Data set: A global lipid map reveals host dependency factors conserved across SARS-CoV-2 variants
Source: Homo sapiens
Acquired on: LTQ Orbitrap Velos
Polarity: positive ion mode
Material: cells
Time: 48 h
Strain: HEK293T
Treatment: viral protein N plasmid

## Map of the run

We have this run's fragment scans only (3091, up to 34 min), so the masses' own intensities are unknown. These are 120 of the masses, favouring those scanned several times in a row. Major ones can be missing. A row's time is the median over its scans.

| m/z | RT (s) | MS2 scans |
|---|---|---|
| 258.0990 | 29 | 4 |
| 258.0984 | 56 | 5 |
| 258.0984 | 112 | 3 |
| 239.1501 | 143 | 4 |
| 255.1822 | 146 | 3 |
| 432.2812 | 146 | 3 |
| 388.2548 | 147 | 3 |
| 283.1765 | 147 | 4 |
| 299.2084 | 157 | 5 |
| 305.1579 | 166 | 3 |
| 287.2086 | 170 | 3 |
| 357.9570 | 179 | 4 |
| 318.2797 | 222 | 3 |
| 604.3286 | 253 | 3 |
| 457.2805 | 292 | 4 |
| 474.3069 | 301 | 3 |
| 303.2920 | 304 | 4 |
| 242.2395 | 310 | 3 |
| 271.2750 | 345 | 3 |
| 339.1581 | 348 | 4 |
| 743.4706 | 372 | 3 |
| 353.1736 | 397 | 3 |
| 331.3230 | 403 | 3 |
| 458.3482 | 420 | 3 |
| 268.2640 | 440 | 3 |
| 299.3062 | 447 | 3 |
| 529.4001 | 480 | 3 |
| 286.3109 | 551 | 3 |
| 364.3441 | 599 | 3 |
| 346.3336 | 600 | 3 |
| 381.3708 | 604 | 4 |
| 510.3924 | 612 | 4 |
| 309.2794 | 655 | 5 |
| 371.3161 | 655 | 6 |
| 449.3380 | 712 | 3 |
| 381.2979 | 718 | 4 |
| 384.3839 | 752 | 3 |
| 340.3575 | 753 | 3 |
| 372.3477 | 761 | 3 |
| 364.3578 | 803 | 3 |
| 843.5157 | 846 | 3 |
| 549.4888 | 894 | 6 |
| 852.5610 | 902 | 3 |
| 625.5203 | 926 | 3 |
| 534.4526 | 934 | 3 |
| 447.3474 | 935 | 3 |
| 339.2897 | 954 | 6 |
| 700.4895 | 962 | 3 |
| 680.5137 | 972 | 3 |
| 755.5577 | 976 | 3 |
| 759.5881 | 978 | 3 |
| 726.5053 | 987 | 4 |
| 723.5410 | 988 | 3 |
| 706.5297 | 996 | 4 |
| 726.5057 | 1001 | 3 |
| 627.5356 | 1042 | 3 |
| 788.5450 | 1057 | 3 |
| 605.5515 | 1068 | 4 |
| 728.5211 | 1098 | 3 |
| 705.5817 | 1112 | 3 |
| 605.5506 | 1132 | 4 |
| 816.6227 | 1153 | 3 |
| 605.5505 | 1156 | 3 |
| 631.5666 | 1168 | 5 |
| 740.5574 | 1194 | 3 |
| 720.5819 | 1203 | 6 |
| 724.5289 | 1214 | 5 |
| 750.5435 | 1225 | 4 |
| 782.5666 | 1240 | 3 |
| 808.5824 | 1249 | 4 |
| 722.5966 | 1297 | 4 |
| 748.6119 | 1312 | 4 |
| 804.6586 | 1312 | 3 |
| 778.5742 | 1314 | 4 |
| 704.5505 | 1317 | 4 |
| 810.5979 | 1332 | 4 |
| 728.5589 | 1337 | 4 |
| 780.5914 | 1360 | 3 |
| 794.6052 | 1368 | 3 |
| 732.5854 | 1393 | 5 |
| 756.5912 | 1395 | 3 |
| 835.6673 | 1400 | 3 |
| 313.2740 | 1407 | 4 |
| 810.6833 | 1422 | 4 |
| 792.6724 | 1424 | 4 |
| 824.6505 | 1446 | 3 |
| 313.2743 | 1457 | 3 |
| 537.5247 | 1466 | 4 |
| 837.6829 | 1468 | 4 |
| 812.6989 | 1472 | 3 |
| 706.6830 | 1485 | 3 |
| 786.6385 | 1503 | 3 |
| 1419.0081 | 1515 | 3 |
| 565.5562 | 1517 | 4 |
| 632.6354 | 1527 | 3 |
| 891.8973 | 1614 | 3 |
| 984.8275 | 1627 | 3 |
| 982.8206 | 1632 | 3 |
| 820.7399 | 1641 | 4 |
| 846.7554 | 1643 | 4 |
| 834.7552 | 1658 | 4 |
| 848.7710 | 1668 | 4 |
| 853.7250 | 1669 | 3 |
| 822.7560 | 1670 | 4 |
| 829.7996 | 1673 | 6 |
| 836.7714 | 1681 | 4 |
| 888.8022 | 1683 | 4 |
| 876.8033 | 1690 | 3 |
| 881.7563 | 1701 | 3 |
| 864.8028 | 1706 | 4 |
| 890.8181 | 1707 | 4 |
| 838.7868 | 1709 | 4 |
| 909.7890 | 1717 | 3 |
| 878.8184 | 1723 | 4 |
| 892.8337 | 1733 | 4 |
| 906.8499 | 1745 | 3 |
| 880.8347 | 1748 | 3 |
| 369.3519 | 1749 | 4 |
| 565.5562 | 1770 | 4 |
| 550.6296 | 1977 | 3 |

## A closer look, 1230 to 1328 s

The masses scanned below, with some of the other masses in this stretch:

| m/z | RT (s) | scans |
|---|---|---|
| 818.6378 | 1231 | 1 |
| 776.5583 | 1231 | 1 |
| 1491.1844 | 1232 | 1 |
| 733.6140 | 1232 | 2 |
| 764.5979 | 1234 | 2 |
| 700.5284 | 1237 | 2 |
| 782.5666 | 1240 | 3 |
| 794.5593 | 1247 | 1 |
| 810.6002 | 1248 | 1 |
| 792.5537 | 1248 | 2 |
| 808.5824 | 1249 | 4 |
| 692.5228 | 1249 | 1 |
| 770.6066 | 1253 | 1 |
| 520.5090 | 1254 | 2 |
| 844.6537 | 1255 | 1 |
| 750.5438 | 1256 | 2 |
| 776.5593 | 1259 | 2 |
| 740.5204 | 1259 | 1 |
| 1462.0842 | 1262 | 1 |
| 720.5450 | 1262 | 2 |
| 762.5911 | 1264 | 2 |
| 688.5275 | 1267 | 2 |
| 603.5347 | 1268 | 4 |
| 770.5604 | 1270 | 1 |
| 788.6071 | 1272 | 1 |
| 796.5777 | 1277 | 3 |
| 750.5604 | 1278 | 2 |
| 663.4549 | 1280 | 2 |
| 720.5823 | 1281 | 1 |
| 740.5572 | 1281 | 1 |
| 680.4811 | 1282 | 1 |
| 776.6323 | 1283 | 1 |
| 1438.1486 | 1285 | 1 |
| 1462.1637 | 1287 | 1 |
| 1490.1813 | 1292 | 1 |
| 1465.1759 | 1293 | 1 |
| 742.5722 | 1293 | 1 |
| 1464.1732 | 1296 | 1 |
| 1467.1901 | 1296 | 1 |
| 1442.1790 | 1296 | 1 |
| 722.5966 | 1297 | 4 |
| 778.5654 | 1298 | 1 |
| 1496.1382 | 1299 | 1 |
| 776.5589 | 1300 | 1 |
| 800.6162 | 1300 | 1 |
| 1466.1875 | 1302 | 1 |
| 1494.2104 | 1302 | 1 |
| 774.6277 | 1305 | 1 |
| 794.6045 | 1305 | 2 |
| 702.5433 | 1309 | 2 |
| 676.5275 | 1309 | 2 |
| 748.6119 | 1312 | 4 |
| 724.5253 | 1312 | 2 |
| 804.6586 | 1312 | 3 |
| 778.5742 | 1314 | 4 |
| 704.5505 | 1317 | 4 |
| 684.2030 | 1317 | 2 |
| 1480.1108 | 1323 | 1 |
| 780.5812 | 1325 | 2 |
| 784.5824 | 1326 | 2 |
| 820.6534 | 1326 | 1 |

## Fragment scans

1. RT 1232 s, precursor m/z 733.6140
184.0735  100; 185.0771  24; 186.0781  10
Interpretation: Best ion formula, uncertain: C41H84N2O6P+. Class: Sphingolipids. What was isolated is the M+2 isotope of that ion.

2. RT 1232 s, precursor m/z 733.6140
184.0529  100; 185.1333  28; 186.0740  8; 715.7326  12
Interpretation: Best ion formula, uncertain: C49H81O4+.
Annotated peaks: 184.0529 = C12H8O2+•; 185.1333 = C14H17+

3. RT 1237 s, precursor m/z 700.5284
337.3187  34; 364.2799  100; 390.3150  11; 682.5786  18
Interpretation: Composition C39H75NO7P+; not identified further. A better scan would help confirm this.

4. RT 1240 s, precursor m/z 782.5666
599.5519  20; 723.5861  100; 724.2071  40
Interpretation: Best ion formula, uncertain: C42H82NNaO8P+. A better scan would help confirm this. Some main peaks are unassigned, so the spectrum may be mixed.

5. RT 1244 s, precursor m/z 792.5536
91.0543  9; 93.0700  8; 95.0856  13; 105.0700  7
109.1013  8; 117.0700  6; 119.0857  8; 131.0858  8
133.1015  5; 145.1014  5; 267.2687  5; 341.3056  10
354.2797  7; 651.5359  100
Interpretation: Lipid: PE 40:6 (C45H78NO8P, [M+H]+). Only the total of carbons and double bonds is known.
Annotated peaks: 91.0543 = C7H7+; 93.0700 = C7H9+; 95.0856 = C7H11+; 105.0700 = C8H9+; 109.1013 = C8H13+; 117.0700 = C9H9+; 119.0857 = C9H11+; 131.0858 = C10H11+; 133.1015 = C10H13+; 145.1014 = C11H13+; 267.2687 = C18H35O+; 341.3056 = C21H41O3+; 354.2797 = C24H36NO+; 651.5359 = C43H71O4+

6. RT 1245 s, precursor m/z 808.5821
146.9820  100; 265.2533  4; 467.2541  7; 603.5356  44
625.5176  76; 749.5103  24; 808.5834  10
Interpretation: Composition C44H84NNaO8P+; not identified further. Class: Glycerophospholipids.
Annotated peaks: 146.9820 = C2H5NaO4P+; 265.2533 = C18H33O+; 467.2541 = C23H41NaO6P+; 603.5356 = C39H71O4+; 749.5103 = C41H75NaO8P+ loss of C3H9N; 808.5834 = precursor

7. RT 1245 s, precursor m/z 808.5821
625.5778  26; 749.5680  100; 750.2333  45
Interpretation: Composition C44H84NNaO8P+; not identified further. A better scan would help confirm this.

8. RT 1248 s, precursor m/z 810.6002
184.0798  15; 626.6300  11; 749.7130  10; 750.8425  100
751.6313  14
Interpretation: Best ion formula, uncertain: C46H85NO8P+. A better scan would help confirm this. Some main peaks are unassigned, so the spectrum may be mixed.

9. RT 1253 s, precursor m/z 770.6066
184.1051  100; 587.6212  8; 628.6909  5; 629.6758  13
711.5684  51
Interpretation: Best ion formula, uncertain: C44H85NO7P+. Some main peaks are unassigned, so the spectrum may be mixed.

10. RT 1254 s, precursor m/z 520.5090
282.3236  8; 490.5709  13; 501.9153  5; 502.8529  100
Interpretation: Best ion formula, uncertain: C34H66NO2+. Some main peaks are unassigned, so the spectrum may be mixed.

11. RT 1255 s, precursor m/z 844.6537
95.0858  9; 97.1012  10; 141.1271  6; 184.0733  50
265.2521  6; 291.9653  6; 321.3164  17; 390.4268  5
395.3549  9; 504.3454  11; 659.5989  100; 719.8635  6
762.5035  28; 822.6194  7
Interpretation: Small ions: 141.1271 C9H17O+, 97.1012 C7H13+, 95.0858 C7H11+.

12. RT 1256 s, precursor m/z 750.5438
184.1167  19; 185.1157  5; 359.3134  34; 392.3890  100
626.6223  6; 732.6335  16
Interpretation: A weak lead: PE 38:4, C43H78NO8P, [M+H-H2O]+. A better scan would help confirm this.
Annotated peaks: 392.3890 = C26H50NO+

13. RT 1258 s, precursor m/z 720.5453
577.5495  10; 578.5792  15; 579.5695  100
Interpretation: Best ion formula, uncertain: C39H77NO8P+. What was isolated is the M+2 isotope of that ion.

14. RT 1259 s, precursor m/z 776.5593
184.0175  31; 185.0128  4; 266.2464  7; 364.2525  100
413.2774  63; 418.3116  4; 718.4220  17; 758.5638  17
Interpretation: Best ion formula, uncertain: C45H79NO7P+. A better scan would help confirm this.

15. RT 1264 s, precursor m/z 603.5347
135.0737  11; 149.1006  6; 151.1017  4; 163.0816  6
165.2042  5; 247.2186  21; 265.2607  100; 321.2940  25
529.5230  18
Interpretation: Composition C39H71O4+; not identified further. A better scan would help confirm this. Some main peaks are unassigned, so the spectrum may be mixed.

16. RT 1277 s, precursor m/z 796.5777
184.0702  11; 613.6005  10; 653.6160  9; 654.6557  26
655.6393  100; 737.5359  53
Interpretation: Composition C45H81NO8P+; not identified further. What was isolated is the M+2 isotope of that ion.

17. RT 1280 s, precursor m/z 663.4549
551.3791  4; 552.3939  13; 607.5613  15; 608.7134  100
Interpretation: Composition C42H64O4P+; not identified further. A better scan would help confirm this. Some main peaks are unassigned, so the spectrum may be mixed.

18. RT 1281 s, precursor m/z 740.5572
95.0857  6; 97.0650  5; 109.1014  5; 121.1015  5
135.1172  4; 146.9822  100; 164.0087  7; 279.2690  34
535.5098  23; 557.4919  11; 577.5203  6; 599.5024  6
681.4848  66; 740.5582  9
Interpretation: Likely formula C40H80NO7P ([M+Na]+, ion C40H80NNaO7P+). Class: Glycerophospholipids.
Annotated peaks: 95.0857 = C7H11+; 97.0650 = C6H9O+; 109.1014 = C8H13+; 121.1015 = C9H13+; 135.1172 = C10H15+; 146.9822 = C2H5NaO4P+; 164.0087 = C2H8NNaO4P+; 279.2690 = C19H35O+; 535.5098 = C35H67O3+; 577.5203 = C37H69O4+; 681.4848 = C37H71NaO7P+ loss of C3H9N; 740.5582 = precursor

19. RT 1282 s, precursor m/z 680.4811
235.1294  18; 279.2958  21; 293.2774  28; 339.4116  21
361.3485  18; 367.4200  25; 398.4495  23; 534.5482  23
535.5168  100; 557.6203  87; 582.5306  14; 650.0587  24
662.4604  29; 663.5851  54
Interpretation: Composition C42H67NO4P+; not identified further. Another ion of the same compound would help confirm this. Some main peaks are unassigned, so the spectrum may be mixed.

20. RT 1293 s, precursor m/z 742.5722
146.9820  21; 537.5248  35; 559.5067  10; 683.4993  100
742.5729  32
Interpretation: Likely formula C40H82NO7P ([M+Na]+, ion C40H82NNaO7P+). Class: Glycerophospholipids.
Annotated peaks: 146.9820 = C2H5NaO4P+; 537.5248 = C35H69O3+; 559.5067 = C35H68NaO3+; 683.4993 = C37H73NaO7P+ loss of C3H9N; 742.5729 = precursor

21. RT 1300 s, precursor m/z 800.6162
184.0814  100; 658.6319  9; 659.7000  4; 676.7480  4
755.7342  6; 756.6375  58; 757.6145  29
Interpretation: Best ion formula, uncertain: C45H87NO8P+.

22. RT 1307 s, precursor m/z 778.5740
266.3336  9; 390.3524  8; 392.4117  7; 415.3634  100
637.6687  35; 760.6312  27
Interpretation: Best ion formula, uncertain: C45H81NO7P+. A better scan would help confirm this.

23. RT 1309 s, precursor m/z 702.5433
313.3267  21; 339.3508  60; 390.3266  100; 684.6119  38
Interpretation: Best ion formula, uncertain: C39H77NO7P+. Class: Glycerophospholipids. A better scan would help confirm this.

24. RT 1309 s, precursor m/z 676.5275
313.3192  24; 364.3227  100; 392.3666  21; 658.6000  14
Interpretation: Best ion formula, uncertain: C37H75NO7P+. A better scan would help confirm this.

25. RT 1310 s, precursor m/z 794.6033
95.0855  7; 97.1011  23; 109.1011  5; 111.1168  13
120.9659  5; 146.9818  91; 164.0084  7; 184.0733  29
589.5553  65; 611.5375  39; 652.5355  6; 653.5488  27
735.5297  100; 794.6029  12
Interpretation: A weak lead: PC O-36:2, C44H86NO7P, [M+Na]+.
Annotated peaks: 95.0855 = C7H11+; 97.1011 = C7H13+; 109.1011 = C8H13+; 111.1168 = C8H15+; 146.9818 = C2H5NaO4P+; 164.0084 = C2H8NNaO4P+; 611.5375 = C39H72NaO3+; 735.5297 = C41H77NaO7P+ loss of C3H9N; 794.6029 = precursor

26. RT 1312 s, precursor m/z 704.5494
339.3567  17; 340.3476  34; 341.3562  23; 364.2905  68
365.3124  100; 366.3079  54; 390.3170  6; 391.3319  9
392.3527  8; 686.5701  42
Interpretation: Best ion formula, uncertain: C39H77NO7P+. What was isolated is the M+2 isotope of that ion.

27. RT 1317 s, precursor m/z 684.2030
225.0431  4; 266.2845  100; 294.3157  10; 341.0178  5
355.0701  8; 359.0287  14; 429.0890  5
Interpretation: Likely siloxane background ion.

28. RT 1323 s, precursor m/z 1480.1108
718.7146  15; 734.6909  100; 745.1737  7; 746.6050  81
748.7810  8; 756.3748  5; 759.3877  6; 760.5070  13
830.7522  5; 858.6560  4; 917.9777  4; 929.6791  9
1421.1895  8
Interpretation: Best ion formula, uncertain: C84H157N2O14P2+. Another ion of the same compound would help confirm this. Some main peaks are unassigned, so the spectrum may be mixed.

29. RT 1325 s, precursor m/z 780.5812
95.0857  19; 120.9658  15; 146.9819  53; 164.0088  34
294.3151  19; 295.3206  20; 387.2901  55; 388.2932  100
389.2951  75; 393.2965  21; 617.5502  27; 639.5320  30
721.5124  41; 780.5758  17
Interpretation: Small ions: 95.0857 C7H11+.

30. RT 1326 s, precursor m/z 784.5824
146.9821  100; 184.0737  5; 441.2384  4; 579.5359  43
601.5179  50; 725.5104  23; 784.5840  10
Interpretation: Best ion formula, uncertain: C42H84NNaO8P+. Class: Glycerophospholipids.
Annotated peaks: 146.9821 = C2H5NaO4P+; 441.2384 = C21H39NaO6P+; 579.5359 = C37H71O4+; 601.5179 = C37H70NaO4+; 725.5104 = C39H75NaO8P+ loss of C3H9N; 784.5840 = precursor

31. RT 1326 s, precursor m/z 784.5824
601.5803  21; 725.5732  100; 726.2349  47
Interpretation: A weak lead: PC 34:0, C42H84NO8P, [M+Na]+. A better scan would help confirm this.
Annotated peaks: 725.5732 = C42H80NO6P+•

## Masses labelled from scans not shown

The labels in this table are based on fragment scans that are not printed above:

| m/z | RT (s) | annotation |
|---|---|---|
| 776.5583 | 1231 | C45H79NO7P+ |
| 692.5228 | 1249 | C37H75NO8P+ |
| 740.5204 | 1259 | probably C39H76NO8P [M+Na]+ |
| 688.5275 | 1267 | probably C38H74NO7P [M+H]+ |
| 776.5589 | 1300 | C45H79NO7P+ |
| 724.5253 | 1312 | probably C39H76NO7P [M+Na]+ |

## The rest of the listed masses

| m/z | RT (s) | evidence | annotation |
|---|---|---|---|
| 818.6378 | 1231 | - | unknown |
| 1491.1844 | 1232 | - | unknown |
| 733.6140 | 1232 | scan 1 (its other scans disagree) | perhaps an isotope peak of C41H84N2O6P+ |
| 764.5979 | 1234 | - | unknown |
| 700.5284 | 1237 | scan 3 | probably C39H75NO7P+ |
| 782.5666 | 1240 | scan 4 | tentatively C42H82NNaO8P+ (the spectrum may be mixed) |
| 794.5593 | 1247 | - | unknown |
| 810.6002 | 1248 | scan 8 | tentatively C46H85NO8P+ (the spectrum may be mixed) |
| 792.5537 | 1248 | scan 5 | PE 40:6, C45H78NO8P [M+H]+ |
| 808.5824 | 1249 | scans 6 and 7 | C44H84NNaO8P+ |
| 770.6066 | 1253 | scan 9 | tentatively C44H85NO7P+ (the spectrum may be mixed) |
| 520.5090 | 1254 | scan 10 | tentatively C34H66NO2+ (the spectrum may be mixed) |
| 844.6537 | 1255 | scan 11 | unknown |
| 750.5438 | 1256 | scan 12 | tentatively PE 38:4, C43H78NO8P [M+H-H2O]+ |
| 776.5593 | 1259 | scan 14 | tentatively C45H79NO7P+ |
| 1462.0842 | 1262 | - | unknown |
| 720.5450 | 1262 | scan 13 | perhaps an isotope peak of C39H77NO8P+ |
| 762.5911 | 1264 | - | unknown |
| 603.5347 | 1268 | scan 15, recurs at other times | probably C39H71O4+ (the spectrum may be mixed) (perhaps background, or a peak's tail) |
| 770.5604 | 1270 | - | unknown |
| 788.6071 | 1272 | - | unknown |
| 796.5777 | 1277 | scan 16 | perhaps an isotope peak of C45H81NO8P+ |
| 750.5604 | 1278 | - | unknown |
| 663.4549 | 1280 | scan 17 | probably C42H64O4P+ (the spectrum may be mixed) |
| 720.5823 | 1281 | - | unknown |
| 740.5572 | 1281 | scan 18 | probably C40H80NO7P [M+Na]+ |
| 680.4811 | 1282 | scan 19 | probably C42H67NO4P+ (the spectrum may be mixed) |
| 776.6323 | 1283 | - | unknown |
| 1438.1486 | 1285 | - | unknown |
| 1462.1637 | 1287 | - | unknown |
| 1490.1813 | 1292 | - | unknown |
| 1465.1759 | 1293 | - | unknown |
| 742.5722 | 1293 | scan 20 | probably C40H82NO7P [M+Na]+ |
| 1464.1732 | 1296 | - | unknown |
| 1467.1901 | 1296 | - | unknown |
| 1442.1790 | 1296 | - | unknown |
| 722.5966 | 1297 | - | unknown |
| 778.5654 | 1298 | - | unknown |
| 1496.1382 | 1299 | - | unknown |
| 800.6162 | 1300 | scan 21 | tentatively C45H87NO8P+ |
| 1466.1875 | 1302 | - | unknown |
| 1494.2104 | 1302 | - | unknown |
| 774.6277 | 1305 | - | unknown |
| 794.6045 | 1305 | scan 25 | tentatively PC O-36:2, C44H86NO7P [M+Na]+ |
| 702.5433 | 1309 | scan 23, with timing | probably [M+H]+ of the molecule that gives 724.5253 (C39H76NO7P) |
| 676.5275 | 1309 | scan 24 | tentatively C37H75NO7P+ |
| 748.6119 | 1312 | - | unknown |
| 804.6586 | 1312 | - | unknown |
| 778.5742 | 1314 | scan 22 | tentatively C45H81NO7P+ |
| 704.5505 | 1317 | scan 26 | perhaps an isotope peak of C39H77NO7P+ |
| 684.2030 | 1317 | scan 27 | probably a siloxane background ion |
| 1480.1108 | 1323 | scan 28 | tentatively C84H157N2O14P2+ (the spectrum may be mixed) |
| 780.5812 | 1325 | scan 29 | unknown |
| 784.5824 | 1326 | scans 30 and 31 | tentatively PC 34:0, C42H84NO8P [M+Na]+ |
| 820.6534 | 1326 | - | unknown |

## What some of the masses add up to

- At 1312 s, 2 masses probably come from one molecule, C39H76NO7P: 724.5253 [M+Na]+ and 702.5433 [M+H]+.